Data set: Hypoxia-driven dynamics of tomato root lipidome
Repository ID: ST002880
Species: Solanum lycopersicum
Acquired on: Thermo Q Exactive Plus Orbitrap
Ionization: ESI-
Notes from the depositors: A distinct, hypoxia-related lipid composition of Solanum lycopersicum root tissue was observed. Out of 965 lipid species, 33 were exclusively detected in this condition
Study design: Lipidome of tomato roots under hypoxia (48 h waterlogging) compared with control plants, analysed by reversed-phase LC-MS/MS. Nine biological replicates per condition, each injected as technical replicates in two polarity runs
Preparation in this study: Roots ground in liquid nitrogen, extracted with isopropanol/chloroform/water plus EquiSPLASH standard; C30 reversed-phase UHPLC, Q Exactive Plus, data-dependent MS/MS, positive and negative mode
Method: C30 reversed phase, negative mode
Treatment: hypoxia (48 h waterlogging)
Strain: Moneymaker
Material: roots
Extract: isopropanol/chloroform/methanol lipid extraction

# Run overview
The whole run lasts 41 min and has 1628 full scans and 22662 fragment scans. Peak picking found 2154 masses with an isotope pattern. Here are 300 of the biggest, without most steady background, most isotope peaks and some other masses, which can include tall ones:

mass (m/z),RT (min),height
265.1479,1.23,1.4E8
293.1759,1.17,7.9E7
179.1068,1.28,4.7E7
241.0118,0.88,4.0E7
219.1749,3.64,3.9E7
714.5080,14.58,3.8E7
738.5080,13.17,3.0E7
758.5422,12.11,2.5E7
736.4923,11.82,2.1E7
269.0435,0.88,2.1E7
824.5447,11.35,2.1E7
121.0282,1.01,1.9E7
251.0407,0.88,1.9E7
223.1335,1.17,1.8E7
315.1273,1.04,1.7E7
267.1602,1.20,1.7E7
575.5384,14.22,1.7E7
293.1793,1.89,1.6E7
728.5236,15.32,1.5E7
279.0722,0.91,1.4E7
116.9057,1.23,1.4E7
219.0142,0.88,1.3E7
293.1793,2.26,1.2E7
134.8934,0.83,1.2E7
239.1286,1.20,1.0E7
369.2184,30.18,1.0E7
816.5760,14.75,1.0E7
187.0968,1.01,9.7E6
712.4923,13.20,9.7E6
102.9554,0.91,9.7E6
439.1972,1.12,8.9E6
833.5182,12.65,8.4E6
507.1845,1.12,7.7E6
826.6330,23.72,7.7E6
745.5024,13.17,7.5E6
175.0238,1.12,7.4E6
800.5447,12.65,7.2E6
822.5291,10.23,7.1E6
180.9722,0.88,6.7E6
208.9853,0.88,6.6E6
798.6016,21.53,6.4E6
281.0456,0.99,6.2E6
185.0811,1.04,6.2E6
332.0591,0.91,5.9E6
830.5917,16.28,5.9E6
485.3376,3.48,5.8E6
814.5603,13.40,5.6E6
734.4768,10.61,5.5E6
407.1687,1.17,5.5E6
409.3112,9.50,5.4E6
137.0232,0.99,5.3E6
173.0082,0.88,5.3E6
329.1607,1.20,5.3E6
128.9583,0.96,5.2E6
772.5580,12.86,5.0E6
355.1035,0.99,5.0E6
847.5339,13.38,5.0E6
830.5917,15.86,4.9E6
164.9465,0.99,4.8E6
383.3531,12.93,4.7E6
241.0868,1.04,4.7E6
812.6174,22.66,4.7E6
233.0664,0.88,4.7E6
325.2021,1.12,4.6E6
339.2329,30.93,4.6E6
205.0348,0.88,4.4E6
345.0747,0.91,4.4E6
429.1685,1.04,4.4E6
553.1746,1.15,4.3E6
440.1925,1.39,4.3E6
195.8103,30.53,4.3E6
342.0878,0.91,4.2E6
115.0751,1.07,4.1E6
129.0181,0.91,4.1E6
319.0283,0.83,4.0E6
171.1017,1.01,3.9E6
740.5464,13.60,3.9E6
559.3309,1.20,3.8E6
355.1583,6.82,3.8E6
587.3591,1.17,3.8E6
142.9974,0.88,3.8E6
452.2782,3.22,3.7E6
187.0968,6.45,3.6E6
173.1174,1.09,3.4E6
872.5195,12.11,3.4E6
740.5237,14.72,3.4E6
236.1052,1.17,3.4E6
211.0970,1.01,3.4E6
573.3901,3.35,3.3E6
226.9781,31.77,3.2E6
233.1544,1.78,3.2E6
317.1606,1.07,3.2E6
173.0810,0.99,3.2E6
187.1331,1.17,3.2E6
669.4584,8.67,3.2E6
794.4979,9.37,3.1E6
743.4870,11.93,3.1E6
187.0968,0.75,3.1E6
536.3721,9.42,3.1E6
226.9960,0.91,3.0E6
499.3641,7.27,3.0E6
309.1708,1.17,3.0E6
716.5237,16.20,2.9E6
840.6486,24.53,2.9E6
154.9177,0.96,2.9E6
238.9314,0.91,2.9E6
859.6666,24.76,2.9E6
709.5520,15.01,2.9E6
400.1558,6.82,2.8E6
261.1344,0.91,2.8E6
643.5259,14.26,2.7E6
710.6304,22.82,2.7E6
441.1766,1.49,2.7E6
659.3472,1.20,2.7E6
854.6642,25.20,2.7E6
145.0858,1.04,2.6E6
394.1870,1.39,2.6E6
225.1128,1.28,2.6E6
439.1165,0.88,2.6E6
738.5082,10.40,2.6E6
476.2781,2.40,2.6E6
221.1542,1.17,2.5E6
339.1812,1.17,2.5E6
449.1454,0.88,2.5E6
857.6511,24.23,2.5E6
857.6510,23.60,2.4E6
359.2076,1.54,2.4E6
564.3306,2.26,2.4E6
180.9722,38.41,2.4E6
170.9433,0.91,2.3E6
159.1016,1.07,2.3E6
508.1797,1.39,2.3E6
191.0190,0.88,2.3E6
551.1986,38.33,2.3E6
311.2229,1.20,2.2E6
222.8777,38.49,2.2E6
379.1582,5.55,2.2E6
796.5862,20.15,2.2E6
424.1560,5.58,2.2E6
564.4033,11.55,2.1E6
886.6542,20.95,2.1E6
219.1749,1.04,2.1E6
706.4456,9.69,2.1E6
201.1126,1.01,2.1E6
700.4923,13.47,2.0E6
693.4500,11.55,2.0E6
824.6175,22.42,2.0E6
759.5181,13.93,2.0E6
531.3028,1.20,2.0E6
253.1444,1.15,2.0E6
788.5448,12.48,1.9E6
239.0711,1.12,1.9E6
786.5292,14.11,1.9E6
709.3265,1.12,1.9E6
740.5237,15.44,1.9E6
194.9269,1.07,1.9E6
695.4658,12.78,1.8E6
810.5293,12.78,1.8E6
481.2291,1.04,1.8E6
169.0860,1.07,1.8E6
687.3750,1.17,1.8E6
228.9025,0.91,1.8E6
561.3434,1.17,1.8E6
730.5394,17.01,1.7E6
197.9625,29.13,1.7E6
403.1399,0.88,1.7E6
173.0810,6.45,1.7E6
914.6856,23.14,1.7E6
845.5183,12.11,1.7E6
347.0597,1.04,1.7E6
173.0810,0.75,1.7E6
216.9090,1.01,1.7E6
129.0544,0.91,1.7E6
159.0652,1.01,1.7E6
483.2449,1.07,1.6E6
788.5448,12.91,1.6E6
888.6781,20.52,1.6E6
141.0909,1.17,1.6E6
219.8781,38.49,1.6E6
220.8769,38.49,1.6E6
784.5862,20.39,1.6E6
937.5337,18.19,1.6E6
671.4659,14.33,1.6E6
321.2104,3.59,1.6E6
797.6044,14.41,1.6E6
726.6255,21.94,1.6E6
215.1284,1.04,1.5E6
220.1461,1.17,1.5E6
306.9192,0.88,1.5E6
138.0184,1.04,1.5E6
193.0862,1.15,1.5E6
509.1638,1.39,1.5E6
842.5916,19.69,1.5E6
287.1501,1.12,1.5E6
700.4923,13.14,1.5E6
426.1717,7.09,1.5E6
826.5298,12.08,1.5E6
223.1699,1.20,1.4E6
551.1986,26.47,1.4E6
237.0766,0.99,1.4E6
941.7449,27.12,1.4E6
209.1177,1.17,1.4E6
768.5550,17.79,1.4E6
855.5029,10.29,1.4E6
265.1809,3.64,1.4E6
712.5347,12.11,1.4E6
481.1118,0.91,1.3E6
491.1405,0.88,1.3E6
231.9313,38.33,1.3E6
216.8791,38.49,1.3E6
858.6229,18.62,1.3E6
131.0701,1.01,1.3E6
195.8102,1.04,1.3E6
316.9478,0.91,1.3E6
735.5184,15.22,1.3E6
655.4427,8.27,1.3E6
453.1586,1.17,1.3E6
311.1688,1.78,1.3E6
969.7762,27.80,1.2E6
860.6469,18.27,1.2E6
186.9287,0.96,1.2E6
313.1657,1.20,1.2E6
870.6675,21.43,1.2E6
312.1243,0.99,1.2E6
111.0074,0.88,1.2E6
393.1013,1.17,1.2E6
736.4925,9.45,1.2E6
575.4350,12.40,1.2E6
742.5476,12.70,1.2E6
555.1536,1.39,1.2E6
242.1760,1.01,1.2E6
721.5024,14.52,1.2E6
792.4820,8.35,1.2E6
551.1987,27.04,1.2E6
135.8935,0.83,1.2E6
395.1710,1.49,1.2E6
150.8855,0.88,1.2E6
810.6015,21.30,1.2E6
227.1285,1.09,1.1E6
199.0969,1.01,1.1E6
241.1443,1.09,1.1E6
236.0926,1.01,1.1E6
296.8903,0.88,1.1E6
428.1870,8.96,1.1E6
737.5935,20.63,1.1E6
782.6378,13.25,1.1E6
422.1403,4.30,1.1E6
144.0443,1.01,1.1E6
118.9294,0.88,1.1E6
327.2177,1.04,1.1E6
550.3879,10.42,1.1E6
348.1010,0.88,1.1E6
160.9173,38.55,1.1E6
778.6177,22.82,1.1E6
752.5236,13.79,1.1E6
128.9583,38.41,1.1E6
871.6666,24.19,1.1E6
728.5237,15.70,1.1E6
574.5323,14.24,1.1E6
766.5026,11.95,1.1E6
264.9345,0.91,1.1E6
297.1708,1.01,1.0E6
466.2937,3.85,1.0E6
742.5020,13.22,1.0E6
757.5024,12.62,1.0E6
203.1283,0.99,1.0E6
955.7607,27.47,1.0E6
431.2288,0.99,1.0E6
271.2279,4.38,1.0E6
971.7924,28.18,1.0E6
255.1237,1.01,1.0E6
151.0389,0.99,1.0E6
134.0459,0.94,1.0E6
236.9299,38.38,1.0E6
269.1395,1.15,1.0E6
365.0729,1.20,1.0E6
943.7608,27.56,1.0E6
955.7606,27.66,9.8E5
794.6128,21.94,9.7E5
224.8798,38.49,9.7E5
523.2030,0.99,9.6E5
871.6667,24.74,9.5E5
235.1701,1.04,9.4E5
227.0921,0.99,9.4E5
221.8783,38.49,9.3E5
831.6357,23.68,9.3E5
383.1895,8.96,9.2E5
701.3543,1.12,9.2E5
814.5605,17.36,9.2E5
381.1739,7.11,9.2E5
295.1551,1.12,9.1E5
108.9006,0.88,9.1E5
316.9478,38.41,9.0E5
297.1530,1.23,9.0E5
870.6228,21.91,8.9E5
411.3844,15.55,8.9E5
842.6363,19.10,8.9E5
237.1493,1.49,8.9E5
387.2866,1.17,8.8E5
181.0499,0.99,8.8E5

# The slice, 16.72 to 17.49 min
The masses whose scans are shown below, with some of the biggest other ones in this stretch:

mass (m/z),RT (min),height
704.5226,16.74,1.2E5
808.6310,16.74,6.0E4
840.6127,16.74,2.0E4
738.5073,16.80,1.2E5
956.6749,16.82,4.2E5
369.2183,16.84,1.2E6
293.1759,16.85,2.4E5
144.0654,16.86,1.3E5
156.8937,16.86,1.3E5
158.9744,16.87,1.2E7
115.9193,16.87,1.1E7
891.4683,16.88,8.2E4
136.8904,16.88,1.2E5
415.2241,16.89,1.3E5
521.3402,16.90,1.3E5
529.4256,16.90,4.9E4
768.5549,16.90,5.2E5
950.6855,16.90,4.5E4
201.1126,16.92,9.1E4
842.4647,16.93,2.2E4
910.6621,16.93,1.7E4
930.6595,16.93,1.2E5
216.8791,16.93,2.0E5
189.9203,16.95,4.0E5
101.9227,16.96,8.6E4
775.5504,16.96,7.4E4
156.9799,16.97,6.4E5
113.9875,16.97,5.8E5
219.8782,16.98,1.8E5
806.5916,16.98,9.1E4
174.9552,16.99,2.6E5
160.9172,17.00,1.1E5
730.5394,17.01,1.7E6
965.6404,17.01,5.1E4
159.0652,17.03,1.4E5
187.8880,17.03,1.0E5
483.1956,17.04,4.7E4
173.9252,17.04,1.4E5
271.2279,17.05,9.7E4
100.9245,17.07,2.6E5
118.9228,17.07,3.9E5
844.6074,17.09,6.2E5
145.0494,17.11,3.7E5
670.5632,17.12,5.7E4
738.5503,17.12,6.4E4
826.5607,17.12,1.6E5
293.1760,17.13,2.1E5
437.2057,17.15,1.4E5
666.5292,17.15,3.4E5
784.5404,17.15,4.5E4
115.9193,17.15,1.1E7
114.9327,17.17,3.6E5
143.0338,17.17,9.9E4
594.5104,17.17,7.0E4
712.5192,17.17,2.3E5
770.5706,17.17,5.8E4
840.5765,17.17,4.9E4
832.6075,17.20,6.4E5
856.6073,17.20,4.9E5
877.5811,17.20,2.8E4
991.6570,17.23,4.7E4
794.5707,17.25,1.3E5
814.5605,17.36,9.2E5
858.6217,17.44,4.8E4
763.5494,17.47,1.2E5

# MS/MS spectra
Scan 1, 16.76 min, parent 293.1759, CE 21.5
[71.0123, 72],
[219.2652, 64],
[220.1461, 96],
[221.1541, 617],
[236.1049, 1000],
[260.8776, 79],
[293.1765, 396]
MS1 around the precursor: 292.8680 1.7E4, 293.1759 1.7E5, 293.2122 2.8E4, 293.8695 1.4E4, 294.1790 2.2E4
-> C17H25O4-; most likely C17H26O4 as [M-H]-. No structure assigned.
Ranked candidates for C17H26O4 [M-H]-:
  CC(C)(C)C1=CC(O)(CCC(=O)O)C=C(C(C)(C)C)C1=O (37%)
  CCOC(=O)C1=CC(O)(C(C)(C)C)C(=O)C(C(C)(C)C)=C1 (4%)
  (3,5-ditert-butyl-4-hydroxyphenyl) 3-hydroxypropanoate, CC(C)(C)c1cc(OC(=O)CCO)cc(C(C)(C)C)c1O (4%)
  other (55%)
Assigned peaks:
  221.1541 C14H21O2- (loss of C3H4O2)
  236.1049 C13H16O4-•
  293.1765 C17H25O4- (precursor)

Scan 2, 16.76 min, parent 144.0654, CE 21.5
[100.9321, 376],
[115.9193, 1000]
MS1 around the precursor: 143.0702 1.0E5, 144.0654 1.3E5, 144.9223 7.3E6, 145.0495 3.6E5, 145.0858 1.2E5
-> Reads as inorganic or metal-containing ion.

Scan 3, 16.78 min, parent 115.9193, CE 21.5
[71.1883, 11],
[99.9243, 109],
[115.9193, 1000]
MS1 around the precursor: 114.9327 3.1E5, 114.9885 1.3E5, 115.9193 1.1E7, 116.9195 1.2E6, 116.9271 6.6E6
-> Reads as inorganic or metal-containing ion. A better scan would help confirm this.

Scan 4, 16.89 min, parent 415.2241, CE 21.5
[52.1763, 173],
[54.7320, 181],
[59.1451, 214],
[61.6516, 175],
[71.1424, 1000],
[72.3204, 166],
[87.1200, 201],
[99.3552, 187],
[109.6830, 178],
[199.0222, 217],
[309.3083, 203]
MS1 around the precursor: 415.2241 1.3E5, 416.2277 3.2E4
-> Ion formula probably C23H31N2O5-. This ion alone may not settle the call. Much of the strong signal is not assigned to this ion.

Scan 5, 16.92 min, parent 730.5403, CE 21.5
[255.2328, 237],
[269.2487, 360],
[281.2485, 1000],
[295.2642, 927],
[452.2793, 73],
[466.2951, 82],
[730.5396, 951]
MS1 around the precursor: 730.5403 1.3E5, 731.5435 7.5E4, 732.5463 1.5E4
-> C40H77NO8P-; most likely C40H78NO8P as [M-H]-. No structure assigned. Likely class: Glycerophospholipids.
Assigned peaks:
  255.2328 C16H31O2-
  269.2487 C17H33O2-
  281.2485 C18H33O2-
  295.2642 C19H35O2-
  452.2793 C21H43NO7P-
  730.5396 C40H77NO8P- (precursor)

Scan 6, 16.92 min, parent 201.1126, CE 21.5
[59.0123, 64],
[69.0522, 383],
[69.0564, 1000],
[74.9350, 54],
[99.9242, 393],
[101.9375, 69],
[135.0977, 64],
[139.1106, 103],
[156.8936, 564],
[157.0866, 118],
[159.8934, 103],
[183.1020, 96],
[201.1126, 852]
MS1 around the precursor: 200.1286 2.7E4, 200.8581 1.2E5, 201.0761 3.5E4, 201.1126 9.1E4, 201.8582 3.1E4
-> Ion formula probably C10H17O4-. A better scan would help confirm this. The spectrum may be mixed.

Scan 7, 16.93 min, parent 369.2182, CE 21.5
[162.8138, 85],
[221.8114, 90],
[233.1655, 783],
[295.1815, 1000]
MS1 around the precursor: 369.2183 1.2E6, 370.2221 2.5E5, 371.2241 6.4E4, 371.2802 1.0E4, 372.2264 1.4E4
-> Ion formula C22H29N2O3-; adduct and structure open. A better scan would help confirm this.
Assigned peaks:
  233.1655 C14H21N2O-
  295.1815 C19H23N2O- (loss of C3H6O2)

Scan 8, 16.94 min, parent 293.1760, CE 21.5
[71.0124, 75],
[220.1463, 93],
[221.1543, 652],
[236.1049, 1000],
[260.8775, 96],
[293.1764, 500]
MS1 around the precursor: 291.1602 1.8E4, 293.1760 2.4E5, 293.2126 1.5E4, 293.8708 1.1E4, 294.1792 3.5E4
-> Ion formula C17H25O4-; adduct and structure open.
Assigned peaks:
  221.1543 C14H21O2- (loss of C3H4O2)
  236.1049 C13H16O4-•
  293.1764 C17H25O4- (precursor)

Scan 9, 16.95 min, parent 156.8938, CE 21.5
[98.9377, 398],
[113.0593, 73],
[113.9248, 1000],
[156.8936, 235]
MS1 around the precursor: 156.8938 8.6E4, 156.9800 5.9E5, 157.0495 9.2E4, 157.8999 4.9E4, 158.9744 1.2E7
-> Reads as inorganic or metal-containing ion. The spectrum may be mixed.

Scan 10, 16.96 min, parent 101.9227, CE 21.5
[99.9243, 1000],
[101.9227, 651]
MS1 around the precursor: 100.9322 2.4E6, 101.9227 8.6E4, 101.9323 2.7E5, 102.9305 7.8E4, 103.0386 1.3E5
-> Reads as inorganic or metal-containing ion. The spectrum may be mixed.

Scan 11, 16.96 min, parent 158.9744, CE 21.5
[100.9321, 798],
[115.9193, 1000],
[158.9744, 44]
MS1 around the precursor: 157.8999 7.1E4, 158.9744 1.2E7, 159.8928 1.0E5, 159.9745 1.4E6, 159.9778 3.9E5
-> Reads as inorganic or metal-containing ion.

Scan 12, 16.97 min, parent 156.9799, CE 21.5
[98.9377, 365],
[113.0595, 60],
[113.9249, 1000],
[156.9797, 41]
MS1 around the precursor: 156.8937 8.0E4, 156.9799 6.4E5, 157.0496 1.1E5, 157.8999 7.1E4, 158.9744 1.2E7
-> Reads as inorganic or metal-containing ion.

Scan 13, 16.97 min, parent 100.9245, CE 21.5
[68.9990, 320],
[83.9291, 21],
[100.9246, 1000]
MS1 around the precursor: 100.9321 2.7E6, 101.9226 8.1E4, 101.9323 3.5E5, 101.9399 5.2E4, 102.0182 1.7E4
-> Reads as inorganic or metal-containing ion. A better scan would help confirm this. The spectrum may be mixed.

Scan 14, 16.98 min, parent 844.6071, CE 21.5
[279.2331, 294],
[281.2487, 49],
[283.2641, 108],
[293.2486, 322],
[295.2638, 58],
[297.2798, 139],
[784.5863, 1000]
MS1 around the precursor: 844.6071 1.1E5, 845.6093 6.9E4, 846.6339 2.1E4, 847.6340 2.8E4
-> PC 37:2, C45H86NO8P, [M+HCOO]-; phosphatidylcholine by its class-specific fragments. Only the total of carbons and double bonds is known.
Assigned peaks:
  279.2331 C18H31O2-
  281.2487 C18H33O2-
  283.2641 C18H35O2-
  293.2486 C19H33O2-
  295.2638 C19H35O2-
  297.2798 C19H37O2-
  784.5863 C44H83NO8P- (loss of C2H4O2)

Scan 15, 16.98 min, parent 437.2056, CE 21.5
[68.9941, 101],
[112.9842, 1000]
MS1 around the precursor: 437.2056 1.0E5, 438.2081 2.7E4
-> Ion formula probably C23H30N2NaO5-. This ion alone may not settle the call.

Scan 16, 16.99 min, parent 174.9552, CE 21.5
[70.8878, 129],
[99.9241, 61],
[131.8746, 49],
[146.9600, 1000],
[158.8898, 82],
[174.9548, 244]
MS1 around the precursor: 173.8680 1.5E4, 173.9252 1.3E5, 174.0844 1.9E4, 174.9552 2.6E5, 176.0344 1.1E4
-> Reads as inorganic or metal-containing ion. A better scan would help confirm this.

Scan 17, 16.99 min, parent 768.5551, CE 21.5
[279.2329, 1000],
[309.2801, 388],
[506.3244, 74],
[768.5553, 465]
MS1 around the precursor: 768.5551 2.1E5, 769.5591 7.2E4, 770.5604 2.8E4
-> [M-H]- of PE 18:2_20:1, C43H80NO8P (rule-based lipid annotation). Chain lengths come from the fragments; sn-positions and double-bond positions are open.
Assigned peaks:
  279.2329 C18H31O2-
  309.2801 C20H37O2-
  506.3244 C25H49NO7P-
  768.5553 C43H79NO8P- (precursor)

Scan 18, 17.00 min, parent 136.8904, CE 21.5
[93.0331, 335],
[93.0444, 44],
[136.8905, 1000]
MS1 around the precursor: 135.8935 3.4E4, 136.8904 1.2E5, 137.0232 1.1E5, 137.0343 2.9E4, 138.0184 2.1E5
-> Reads as inorganic or metal-containing ion. A better scan would help confirm this. The spectrum may be mixed.

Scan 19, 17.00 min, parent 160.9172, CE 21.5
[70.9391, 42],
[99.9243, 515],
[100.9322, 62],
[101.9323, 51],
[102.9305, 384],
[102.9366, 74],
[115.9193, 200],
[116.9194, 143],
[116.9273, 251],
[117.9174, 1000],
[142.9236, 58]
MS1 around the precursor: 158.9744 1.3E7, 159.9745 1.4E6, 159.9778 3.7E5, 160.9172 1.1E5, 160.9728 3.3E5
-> Reads as inorganic or metal-containing ion. The spectrum may be mixed.

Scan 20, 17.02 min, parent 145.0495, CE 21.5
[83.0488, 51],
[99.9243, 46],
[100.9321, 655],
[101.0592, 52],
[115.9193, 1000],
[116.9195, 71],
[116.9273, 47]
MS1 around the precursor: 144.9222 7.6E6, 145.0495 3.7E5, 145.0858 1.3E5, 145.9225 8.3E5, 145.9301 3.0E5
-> Reads as inorganic or metal-containing ion. The spectrum may be mixed.

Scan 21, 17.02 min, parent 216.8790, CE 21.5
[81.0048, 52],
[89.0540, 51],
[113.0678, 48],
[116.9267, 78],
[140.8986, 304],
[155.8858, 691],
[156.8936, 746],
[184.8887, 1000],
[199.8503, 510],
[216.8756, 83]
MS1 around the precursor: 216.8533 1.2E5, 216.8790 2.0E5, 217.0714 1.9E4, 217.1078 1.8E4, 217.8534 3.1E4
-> Reads as inorganic or metal-containing ion.

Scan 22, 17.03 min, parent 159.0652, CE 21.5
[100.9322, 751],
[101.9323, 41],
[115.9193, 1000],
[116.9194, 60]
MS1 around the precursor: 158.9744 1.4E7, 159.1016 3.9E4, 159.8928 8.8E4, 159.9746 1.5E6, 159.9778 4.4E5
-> Reads as inorganic or metal-containing ion. The spectrum may be mixed.

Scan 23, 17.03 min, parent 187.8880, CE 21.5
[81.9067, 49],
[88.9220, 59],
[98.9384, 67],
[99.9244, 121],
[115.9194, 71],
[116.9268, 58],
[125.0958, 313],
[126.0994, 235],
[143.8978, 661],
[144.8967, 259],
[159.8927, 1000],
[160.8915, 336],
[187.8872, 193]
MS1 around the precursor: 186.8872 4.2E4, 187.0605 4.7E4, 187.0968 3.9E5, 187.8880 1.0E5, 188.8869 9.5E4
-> Reads as inorganic or metal-containing ion.

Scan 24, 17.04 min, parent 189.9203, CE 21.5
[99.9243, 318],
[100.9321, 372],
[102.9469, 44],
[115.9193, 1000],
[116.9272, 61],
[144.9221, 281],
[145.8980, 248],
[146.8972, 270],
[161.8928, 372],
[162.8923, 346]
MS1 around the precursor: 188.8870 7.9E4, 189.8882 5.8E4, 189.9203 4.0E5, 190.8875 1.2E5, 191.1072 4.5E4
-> Reads as inorganic or metal-containing ion.

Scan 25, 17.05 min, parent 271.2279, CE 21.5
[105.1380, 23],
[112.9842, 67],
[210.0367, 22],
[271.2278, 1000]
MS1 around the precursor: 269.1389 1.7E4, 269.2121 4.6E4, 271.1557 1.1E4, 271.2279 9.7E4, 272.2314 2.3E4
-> Ion formula probably C16H31O3-.

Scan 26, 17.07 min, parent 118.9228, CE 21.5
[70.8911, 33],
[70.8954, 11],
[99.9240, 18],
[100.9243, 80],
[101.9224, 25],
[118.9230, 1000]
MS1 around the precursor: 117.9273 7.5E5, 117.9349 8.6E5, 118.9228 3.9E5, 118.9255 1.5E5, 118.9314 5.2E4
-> Reads as inorganic or metal-containing ion.

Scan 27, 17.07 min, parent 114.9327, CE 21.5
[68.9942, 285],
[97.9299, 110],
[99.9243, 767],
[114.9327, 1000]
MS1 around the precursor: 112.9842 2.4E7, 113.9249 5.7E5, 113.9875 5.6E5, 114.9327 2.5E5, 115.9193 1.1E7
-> Reads as inorganic or metal-containing ion. A better scan would help confirm this.

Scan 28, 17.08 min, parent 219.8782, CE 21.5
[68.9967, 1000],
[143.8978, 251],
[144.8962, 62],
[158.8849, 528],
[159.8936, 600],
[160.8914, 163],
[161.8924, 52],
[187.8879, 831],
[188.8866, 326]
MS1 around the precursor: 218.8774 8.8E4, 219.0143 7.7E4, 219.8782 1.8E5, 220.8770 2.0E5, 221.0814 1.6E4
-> Reads as inorganic or metal-containing ion.

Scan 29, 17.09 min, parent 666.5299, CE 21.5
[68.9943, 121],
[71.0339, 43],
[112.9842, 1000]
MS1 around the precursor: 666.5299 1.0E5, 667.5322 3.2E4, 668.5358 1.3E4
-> Reads as inorganic or metal-containing ion.

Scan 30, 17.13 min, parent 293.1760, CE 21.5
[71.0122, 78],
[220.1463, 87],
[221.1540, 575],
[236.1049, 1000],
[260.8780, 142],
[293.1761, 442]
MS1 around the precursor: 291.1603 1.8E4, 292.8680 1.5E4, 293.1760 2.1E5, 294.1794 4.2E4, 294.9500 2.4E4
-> C17H25O4-; most likely C17H26O4 as [M-H]-. No structure assigned.
Ranked candidates for C17H26O4 [M-H]-:
  CC(C)(C)C1=CC(O)(CCC(=O)O)C=C(C(C)(C)C)C1=O (37%)
  CCOC(=O)C1=CC(O)(C(C)(C)C)C(=O)C(C(C)(C)C)=C1 (4%)
  (3,5-ditert-butyl-4-hydroxyphenyl) 3-hydroxypropanoate, CC(C)(C)c1cc(OC(=O)CCO)cc(C(C)(C)C)c1O (4%)
  other (55%)
Assigned peaks:
  221.1540 C14H21O2- (loss of C3H4O2)
  236.1049 C13H16O4-•
  293.1761 C17H25O4- (precursor)

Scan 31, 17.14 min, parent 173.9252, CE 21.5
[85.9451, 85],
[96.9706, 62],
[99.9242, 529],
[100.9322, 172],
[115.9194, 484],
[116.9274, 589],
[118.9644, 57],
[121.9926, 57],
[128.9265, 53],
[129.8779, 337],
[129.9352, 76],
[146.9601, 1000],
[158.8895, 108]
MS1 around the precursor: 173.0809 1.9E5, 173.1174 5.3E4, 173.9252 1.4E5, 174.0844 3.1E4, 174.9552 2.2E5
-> Reads as inorganic or metal-containing ion.

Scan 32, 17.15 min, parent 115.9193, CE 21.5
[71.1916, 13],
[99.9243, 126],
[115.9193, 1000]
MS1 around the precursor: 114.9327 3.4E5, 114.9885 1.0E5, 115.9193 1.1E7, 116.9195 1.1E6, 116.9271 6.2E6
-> Reads as inorganic or metal-containing ion. A better scan would help confirm this.

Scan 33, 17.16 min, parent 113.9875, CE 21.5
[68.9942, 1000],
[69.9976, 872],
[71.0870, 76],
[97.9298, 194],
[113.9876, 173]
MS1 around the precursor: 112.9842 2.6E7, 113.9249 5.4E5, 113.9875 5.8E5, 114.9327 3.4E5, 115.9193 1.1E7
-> Mass differences fit CO2 to 69.9976. No formula scored well. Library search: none.

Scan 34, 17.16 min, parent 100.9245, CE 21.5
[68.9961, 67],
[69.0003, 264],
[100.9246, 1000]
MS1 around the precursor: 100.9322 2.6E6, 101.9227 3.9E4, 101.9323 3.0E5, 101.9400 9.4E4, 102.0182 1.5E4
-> Reads as inorganic or metal-containing ion. A better scan would help confirm this. The spectrum may be mixed.

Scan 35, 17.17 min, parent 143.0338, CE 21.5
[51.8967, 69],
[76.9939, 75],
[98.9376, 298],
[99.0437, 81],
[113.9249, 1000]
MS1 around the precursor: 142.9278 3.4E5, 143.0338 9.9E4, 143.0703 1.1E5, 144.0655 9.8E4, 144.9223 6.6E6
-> Reads as inorganic or metal-containing ion. The spectrum may be mixed.

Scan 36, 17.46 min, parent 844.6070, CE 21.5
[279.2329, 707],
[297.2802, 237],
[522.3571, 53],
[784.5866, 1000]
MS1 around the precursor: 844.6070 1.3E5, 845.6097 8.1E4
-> phosphatidylcholine; PC 18:2_19:0; C45H86NO8P; [M+HCOO]-. Double-bond positions are not determined.
Assigned peaks:
  279.2329 C18H31O2-
  297.2802 C19H37O2-
  522.3571 C26H53NO7P-
  784.5866 C44H83NO8P- (loss of C2H4O2)

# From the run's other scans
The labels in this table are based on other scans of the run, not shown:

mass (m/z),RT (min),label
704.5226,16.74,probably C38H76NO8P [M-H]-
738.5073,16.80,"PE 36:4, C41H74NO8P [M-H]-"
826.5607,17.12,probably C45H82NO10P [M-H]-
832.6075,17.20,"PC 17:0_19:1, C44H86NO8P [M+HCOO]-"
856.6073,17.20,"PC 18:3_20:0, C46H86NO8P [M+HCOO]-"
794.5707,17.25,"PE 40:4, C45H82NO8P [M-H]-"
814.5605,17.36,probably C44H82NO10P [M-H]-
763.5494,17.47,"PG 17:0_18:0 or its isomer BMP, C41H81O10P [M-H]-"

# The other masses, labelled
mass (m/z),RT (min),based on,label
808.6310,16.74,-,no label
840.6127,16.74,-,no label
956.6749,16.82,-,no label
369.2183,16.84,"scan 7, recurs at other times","probably C22H29N2O3- (perhaps background, or a peak's tail)"
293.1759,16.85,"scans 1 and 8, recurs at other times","probably C17H26O4 [M-H]- (perhaps background, or a peak's tail)"
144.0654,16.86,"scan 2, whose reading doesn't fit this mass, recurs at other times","no label (perhaps background, or a peak's tail)"
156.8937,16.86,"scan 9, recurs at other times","probably an inorganic or metal-containing ion (perhaps background, or a peak's tail)"
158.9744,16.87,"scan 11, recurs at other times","probably an inorganic or metal-containing ion (perhaps background, or a peak's tail)"
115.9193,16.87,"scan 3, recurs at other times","probably an inorganic or metal-containing ion (perhaps background, or a peak's tail)"
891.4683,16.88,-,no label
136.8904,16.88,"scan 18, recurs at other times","probably an inorganic or metal-containing ion (perhaps background, or a peak's tail)"
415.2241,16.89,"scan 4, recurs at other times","tentatively C23H31N2O5- (the spectrum may be mixed) (perhaps background, or a peak's tail)"
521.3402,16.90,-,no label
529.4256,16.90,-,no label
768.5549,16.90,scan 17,"PE 18:2_20:1, C43H80NO8P [M-H]-"
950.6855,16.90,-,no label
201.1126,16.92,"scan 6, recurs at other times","tentatively C10H17O4- (the spectrum may be mixed) (perhaps background, or a peak's tail)"
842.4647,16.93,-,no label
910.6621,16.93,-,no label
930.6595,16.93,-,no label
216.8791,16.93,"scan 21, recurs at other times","probably an inorganic or metal-containing ion (perhaps background, or a peak's tail)"
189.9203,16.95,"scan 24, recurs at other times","probably an inorganic or metal-containing ion (perhaps background, or a peak's tail)"
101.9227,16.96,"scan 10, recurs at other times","probably an inorganic or metal-containing ion (perhaps background, or a peak's tail)"
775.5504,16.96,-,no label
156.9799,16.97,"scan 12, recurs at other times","probably an inorganic or metal-containing ion (perhaps background, or a peak's tail)"
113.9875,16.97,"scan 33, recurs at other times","no label (perhaps background, or a peak's tail)"
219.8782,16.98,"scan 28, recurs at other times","probably an inorganic or metal-containing ion (perhaps background, or a peak's tail)"
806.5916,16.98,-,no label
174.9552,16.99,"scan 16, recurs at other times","probably an inorganic or metal-containing ion (perhaps background, or a peak's tail)"
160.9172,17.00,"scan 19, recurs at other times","probably an inorganic or metal-containing ion (perhaps background, or a peak's tail)"
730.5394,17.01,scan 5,probably C40H78NO8P [M-H]-
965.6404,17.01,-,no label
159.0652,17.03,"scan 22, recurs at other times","probably an inorganic or metal-containing ion (perhaps background, or a peak's tail)"
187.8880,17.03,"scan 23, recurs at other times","probably an inorganic or metal-containing ion (perhaps background, or a peak's tail)"
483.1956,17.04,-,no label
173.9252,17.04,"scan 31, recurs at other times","probably an inorganic or metal-containing ion (perhaps background, or a peak's tail)"
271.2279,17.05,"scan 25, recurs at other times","tentatively C16H31O3- (perhaps background, or a peak's tail)"
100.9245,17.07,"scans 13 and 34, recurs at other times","probably an inorganic or metal-containing ion (perhaps background, or a peak's tail)"
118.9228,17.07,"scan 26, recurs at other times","probably an inorganic or metal-containing ion (perhaps background, or a peak's tail)"
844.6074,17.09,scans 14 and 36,"PC 37:2, C45H86NO8P [M+HCOO]-"
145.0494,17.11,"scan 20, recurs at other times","probably an inorganic or metal-containing ion (perhaps background, or a peak's tail)"
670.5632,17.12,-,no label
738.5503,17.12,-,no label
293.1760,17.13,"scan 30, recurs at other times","probably C17H26O4 [M-H]- (perhaps background, or a peak's tail)"
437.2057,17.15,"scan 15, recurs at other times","tentatively C23H30N2NaO5- (perhaps background, or a peak's tail)"
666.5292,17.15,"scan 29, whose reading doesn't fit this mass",no label
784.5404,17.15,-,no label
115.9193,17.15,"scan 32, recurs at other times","probably an inorganic or metal-containing ion (perhaps background, or a peak's tail)"
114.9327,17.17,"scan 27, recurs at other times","probably an inorganic or metal-containing ion (perhaps background, or a peak's tail)"
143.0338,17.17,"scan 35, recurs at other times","probably an inorganic or metal-containing ion (perhaps background, or a peak's tail)"
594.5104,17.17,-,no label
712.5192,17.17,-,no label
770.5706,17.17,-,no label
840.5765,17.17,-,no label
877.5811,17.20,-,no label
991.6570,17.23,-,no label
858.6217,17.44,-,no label